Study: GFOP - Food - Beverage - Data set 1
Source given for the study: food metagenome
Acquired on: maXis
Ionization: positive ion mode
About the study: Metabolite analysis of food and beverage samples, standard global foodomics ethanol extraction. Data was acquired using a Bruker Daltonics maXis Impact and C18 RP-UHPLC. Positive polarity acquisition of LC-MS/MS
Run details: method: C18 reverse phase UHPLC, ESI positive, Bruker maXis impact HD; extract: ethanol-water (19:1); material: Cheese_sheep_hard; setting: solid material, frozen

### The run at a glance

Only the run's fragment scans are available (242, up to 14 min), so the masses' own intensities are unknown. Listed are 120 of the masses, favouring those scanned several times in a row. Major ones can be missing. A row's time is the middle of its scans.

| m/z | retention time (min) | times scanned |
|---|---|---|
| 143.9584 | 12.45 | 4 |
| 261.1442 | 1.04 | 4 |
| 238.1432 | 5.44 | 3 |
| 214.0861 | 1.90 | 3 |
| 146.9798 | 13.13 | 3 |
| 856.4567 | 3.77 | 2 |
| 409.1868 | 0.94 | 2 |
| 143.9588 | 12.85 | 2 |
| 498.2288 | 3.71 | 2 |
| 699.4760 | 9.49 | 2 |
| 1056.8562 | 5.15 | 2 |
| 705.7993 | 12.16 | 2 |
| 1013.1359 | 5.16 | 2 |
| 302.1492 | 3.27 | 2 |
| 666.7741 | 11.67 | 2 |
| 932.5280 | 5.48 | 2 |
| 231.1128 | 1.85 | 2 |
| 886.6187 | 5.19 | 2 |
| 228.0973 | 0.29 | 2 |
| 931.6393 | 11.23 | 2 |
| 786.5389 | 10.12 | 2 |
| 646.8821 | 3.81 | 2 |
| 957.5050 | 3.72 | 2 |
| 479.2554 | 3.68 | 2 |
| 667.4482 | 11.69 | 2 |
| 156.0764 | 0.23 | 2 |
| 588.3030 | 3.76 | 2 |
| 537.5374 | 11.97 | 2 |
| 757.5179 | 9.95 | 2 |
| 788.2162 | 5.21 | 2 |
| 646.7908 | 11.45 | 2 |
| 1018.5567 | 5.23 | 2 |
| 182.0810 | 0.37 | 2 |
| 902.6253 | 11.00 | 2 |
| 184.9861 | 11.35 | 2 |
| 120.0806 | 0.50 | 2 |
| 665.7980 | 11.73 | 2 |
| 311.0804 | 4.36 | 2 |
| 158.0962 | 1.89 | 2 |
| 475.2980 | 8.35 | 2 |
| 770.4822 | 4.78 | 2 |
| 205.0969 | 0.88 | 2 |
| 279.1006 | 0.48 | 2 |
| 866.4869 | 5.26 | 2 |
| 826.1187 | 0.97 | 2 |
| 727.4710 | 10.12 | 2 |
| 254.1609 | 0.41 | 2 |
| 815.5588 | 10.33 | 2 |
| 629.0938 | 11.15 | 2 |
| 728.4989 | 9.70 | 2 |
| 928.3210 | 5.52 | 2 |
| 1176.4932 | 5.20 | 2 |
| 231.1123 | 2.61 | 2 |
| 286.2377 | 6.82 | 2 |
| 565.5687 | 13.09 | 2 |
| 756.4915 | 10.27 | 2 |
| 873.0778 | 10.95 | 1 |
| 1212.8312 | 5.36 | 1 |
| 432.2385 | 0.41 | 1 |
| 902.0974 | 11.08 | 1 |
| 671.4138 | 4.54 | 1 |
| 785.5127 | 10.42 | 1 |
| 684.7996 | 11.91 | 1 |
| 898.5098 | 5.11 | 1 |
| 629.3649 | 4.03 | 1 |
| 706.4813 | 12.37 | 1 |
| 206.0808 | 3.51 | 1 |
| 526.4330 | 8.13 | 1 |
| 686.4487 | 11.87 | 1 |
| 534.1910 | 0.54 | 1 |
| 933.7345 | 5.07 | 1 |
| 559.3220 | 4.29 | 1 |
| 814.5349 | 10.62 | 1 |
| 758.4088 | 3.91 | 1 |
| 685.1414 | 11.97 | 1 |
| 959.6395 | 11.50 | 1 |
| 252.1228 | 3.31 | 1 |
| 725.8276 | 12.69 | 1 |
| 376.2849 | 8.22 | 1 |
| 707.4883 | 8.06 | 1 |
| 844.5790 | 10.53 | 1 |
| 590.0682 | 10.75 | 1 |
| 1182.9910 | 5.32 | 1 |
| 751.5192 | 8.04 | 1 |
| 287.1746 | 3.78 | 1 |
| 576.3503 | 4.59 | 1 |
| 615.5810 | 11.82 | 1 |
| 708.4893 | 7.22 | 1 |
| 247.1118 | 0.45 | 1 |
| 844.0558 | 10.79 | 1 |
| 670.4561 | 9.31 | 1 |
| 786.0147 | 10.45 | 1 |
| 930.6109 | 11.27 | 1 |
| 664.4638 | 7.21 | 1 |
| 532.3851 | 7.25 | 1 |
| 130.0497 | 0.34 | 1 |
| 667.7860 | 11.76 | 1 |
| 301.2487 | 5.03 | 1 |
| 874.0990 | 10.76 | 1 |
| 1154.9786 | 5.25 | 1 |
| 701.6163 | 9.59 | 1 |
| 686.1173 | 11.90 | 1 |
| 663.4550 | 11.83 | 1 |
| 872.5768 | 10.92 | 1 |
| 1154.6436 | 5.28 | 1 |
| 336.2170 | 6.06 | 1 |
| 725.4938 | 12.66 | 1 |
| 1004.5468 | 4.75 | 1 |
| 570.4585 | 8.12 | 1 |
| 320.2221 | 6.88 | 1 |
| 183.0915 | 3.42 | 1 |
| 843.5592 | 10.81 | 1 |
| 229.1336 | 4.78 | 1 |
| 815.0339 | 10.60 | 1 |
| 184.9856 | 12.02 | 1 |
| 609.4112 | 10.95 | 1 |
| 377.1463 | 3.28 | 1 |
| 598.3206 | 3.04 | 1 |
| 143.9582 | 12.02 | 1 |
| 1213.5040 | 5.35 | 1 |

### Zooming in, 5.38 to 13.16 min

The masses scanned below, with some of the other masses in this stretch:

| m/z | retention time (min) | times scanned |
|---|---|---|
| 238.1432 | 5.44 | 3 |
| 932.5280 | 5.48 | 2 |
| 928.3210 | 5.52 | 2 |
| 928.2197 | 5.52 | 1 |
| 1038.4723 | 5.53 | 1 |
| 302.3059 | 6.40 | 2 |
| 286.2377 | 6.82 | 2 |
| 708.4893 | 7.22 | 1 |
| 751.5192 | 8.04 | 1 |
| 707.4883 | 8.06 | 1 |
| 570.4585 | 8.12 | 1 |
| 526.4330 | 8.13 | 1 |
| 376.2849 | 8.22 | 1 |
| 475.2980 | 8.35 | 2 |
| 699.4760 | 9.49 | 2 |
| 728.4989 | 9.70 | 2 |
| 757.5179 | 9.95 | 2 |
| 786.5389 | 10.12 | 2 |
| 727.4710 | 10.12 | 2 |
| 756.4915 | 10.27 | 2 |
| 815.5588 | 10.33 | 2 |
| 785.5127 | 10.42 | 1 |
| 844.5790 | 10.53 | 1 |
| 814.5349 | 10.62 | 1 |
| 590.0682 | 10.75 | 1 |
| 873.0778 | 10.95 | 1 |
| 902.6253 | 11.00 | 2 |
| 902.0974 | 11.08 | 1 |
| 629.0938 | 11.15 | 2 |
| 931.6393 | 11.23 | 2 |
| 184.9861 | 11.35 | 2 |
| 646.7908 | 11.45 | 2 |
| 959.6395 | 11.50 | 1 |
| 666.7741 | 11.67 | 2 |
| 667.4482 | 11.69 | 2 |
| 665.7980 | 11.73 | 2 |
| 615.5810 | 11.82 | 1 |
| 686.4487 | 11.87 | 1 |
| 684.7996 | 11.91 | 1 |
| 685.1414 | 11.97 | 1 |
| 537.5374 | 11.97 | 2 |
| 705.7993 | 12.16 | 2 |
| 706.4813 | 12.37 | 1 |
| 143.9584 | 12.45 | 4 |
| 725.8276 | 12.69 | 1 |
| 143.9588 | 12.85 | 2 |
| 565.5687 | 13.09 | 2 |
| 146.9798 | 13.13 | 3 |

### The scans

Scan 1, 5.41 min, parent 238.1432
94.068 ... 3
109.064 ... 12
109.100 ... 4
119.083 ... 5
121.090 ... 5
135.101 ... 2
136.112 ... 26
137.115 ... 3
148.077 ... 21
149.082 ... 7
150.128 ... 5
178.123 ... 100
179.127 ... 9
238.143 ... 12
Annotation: Ion C13H20NO3+, likely [M+H]+ of C13H19NO3; structure open. (p = 0.85).
Peak formulas, by exact mass: 109.064 C7H9O+ | 109.100 C8H13+ | 136.112 C9H14N+ | 150.128 C10H16N+ (loss of C3H4O3) | 178.123 C11H16NO+ (loss of C2H4O2) | 238.143 precursor

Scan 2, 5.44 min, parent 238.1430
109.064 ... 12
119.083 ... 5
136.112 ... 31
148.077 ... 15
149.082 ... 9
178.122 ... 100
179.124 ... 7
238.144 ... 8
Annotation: Ion C13H20NO3+, likely [M+H]+ of C13H19NO3; structure open. (p = 0.85).
Peak formulas, by exact mass: 109.064 C7H9O+ | 136.112 C9H14N+ | 178.122 C11H16NO+ (loss of C2H4O2) | 238.144 precursor

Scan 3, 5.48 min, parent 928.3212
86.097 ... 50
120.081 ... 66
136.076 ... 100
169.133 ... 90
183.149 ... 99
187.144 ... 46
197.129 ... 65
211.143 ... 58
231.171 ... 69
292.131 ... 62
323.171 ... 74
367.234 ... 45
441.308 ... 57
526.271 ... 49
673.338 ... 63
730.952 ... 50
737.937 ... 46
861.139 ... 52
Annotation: Low-mass fragments fit 169.133 C9H17N2O+, 136.076 C8H10NO+, 120.081 C8H10N+, 86.097 C5H12N+. Commonly read as 136.076 (tyrosine immonium), 120.081 (phenylalanine immonium), 86.097 (leucine or isoleucine immonium), though other structures fit.

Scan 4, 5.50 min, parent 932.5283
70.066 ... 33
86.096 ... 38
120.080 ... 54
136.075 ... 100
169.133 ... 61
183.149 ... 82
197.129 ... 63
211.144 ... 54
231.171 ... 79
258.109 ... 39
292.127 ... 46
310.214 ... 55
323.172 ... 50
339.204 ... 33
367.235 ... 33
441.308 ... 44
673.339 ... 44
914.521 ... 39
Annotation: Low-mass fragments fit 169.133 C9H17N2O+, 136.075 C8H10NO+, 120.080 C8H10N+, 86.096 C5H12N+, 70.066 C4H8N+. Commonly read as 136.075 (tyrosine immonium), 120.080 (phenylalanine immonium), 86.096 (leucine or isoleucine immonium), though other structures fit.

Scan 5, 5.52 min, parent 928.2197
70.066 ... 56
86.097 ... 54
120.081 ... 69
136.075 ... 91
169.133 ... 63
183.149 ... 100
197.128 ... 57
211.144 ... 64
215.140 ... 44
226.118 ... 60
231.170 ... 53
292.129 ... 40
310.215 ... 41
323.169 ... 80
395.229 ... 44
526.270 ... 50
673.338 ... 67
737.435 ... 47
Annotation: Low-mass fragments fit 169.133 C9H17N2O+, 136.075 C8H10NO+, 120.081 C8H10N+. Commonly read as 136.075 (tyrosine immonium), 120.081 (phenylalanine immonium), though other structures fit.

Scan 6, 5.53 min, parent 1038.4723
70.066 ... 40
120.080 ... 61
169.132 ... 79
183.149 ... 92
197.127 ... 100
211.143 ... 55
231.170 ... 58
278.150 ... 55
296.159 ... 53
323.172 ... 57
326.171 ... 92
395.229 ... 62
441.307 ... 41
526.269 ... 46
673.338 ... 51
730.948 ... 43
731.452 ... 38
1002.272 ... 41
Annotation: Low-mass fragments fit 120.080 C8H10N+, 70.066 C4H8N+. Commonly read as 120.080 (phenylalanine immonium), 70.066 (proline immonium), though other structures fit.

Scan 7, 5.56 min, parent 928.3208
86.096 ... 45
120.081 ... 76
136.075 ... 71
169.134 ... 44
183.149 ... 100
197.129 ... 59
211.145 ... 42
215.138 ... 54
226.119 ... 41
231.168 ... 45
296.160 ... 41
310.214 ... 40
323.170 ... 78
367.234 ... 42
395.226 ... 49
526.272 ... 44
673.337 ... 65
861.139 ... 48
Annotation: Low-mass fragments fit 136.075 C8H10NO+, 120.081 C8H10N+, 86.096 C5H12N+. Commonly read as 136.075 (tyrosine immonium), 120.081 (phenylalanine immonium), 86.096 (leucine or isoleucine immonium), though other structures fit.

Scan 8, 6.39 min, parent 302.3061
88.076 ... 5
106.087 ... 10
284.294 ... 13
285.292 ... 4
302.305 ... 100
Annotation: Ion C18H40NO2+, likely [M+H]+ of C18H39NO2; structure open. A better scan would help confirm this. (p = 0.82).
Peak formulas, by exact mass: 88.076 C4H10NO+ | 284.294 C18H38NO+ (loss of H2O) | 302.305 precursor
Chance of each structure for C18H39NO2 [M+H]+: 2,2'-(Tetradecylimino)diethanol, CCCCCCCCCCCCCCN(CCO)CCO: 28% | not listed: 72%

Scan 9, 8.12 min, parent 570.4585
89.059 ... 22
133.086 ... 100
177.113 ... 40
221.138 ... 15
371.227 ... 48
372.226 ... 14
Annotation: Ion C29H64NO9+, likely [M+NH4]+ of C29H60O9; structure open. (p = 0.93). Likely class: Organooxygen compounds.
Peak formulas, by exact mass: 89.059 C4H9O2+ | 133.086 C6H13O3+ | 177.113 C8H17O4+ | 221.138 C10H21O5+ | 371.227 C16H35O9+
Chance of each structure for C29H60O9 [M+NH4]+: CCCCCCCCCCCC(C)OCCOCCOCCOCCOCCOCCOCCOCCO: 26% | CCCCCCCCCCCCCOCCOCCOCCOCCOCCOCCOCCOCCO: 14% | CCCCCCCCCCC(CC)OCCOCCOCCOCCOCCOCCOCCOCCO (in silico): 4% | CCCCCCC(CCCCCC)OCCOCCOCCOCCOCCOCCOCCOCCO (in silico): 3% | not listed: 53%

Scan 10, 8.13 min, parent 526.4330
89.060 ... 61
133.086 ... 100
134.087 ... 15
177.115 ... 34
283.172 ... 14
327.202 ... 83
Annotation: Ion formula C27H60NO8+; adduct and structure open. (p = 0.99). Likely class: Organooxygen compounds.
Peak formulas, by exact mass: 327.202 C14H31O8+

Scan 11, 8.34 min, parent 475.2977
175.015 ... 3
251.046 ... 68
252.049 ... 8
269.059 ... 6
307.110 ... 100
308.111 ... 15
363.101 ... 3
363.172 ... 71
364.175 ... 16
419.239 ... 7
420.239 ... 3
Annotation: Ion C28H44O4P+, likely [M+H]+ of C28H43O4P; structure open. (p = 0.90). Likely class: Organic phosphoric acids and derivatives.
Peak formulas, by exact mass: 251.046 C12H12O4P+ | 307.110 C16H20O4P+ | 363.172 C20H28O4P+

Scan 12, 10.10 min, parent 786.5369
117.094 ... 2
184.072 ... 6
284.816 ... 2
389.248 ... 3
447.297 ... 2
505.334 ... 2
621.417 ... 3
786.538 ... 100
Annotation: Ion formula probably C44H78NNaO7P+. This ion alone may not settle the call. (p = 0.68).
Peak formulas, by exact mass: 389.248 C27H33O2+ | 621.417 C35H60NO6P+• | 786.538 precursor

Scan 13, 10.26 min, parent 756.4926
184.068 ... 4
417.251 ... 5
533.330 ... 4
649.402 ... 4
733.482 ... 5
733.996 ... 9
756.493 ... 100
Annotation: Ion formula probably C44H71NO7P+. A better scan would help confirm this.

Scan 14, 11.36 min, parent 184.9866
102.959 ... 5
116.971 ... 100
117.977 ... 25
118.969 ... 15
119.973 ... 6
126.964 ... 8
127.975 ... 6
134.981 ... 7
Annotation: Likely inorganic or metal-containing ion. (p = 0.80)

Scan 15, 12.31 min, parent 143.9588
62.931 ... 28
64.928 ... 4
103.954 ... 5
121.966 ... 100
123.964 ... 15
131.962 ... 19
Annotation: Likely inorganic or metal-containing ion. (p = 0.80)

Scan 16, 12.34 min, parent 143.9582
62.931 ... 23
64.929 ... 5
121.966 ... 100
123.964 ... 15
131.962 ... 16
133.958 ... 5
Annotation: Likely inorganic or metal-containing ion. (p = 0.80)

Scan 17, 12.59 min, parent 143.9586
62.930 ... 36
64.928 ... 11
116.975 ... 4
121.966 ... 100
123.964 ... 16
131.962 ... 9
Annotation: Likely inorganic or metal-containing ion. (p = 0.80)

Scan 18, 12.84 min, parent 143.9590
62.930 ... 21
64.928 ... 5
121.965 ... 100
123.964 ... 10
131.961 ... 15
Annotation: Likely inorganic or metal-containing ion. (p = 0.80)

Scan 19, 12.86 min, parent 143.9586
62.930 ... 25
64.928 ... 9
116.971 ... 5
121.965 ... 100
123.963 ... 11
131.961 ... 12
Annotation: Likely inorganic or metal-containing ion. (p = 0.80)

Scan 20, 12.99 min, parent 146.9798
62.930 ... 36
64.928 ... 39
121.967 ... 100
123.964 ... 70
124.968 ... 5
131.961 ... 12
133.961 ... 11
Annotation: Likely inorganic or metal-containing ion. (p = 0.80)

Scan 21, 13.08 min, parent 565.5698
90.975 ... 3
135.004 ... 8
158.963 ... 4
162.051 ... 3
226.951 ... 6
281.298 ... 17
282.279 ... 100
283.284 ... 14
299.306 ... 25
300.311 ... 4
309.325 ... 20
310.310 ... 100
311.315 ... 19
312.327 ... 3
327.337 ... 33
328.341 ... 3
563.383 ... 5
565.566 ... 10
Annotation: [M+H]+ of C36H72N2O2; a weak lead is N-[2-(hexadecanoylamino)ethyl]octadecanamide, CCCCCCCCCCCCCCCCCC(=O)NCCNC(=O)CCCCCCCCCCCCCCC or something close to it. (p = 0.64). Likely class: Fatty Acyls.
Peak formulas, by exact mass: 282.279 C18H36NO+ | 299.306 C18H39N2O+ | 309.325 C20H41N2+ | 310.310 C20H40NO+ | 327.337 C20H43N2O+ | 565.566 precursor

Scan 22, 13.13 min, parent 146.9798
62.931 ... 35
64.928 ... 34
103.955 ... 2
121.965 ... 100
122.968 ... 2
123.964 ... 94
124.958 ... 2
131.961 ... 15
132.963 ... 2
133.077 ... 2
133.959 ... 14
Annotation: Likely inorganic or metal-containing ion. (p = 0.80)

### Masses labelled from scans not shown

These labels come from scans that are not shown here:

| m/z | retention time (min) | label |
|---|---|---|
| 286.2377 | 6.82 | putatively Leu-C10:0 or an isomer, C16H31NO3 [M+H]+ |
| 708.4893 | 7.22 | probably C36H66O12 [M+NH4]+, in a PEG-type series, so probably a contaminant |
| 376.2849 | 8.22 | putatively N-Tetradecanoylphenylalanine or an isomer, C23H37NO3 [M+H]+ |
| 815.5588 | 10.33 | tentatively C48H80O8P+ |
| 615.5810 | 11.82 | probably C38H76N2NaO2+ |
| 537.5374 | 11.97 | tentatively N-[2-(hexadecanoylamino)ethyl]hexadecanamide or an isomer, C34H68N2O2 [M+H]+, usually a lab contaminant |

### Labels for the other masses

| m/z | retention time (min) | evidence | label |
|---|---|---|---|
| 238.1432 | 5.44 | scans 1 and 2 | probably C13H19NO3 [M+H]+ |
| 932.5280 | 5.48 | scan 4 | unknown |
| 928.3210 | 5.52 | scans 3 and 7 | unknown |
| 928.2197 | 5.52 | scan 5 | unknown |
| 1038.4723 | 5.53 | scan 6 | unknown |
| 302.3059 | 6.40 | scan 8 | probably C18H39NO2 [M+H]+ |
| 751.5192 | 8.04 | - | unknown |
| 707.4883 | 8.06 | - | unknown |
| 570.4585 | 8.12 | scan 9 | probably C29H60O9 [M+NH4]+ |
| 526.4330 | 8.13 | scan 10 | C27H60NO8+ |
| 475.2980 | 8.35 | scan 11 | probably C28H43O4P [M+H]+ |
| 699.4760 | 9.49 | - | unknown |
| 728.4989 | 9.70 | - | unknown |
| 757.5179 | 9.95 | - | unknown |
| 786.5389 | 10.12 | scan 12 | tentatively C44H78NNaO7P+ |
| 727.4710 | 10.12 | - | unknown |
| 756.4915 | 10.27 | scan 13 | tentatively C44H71NO7P+ |
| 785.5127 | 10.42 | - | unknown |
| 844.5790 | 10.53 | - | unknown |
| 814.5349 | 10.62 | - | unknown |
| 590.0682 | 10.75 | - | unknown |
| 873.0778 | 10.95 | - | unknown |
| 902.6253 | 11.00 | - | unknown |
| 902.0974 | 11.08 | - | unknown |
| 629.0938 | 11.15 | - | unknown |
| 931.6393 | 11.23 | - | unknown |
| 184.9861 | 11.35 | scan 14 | probably an inorganic or metal-containing ion |
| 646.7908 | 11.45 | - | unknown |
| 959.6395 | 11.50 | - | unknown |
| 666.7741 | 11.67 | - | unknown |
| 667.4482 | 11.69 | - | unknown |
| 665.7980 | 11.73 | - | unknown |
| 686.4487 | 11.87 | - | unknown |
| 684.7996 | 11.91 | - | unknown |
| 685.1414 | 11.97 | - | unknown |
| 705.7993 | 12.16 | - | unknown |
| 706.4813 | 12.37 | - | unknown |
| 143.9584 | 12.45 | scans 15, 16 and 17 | probably an inorganic or metal-containing ion |
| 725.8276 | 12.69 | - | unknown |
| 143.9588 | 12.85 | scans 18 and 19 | probably an inorganic or metal-containing ion |
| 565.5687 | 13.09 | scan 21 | tentatively N-[2-(hexadecanoylamino)ethyl]octadecanamide or an isomer, C36H72N2O2 [M+H]+, usually a lab contaminant |
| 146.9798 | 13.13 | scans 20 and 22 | probably an inorganic or metal-containing ion |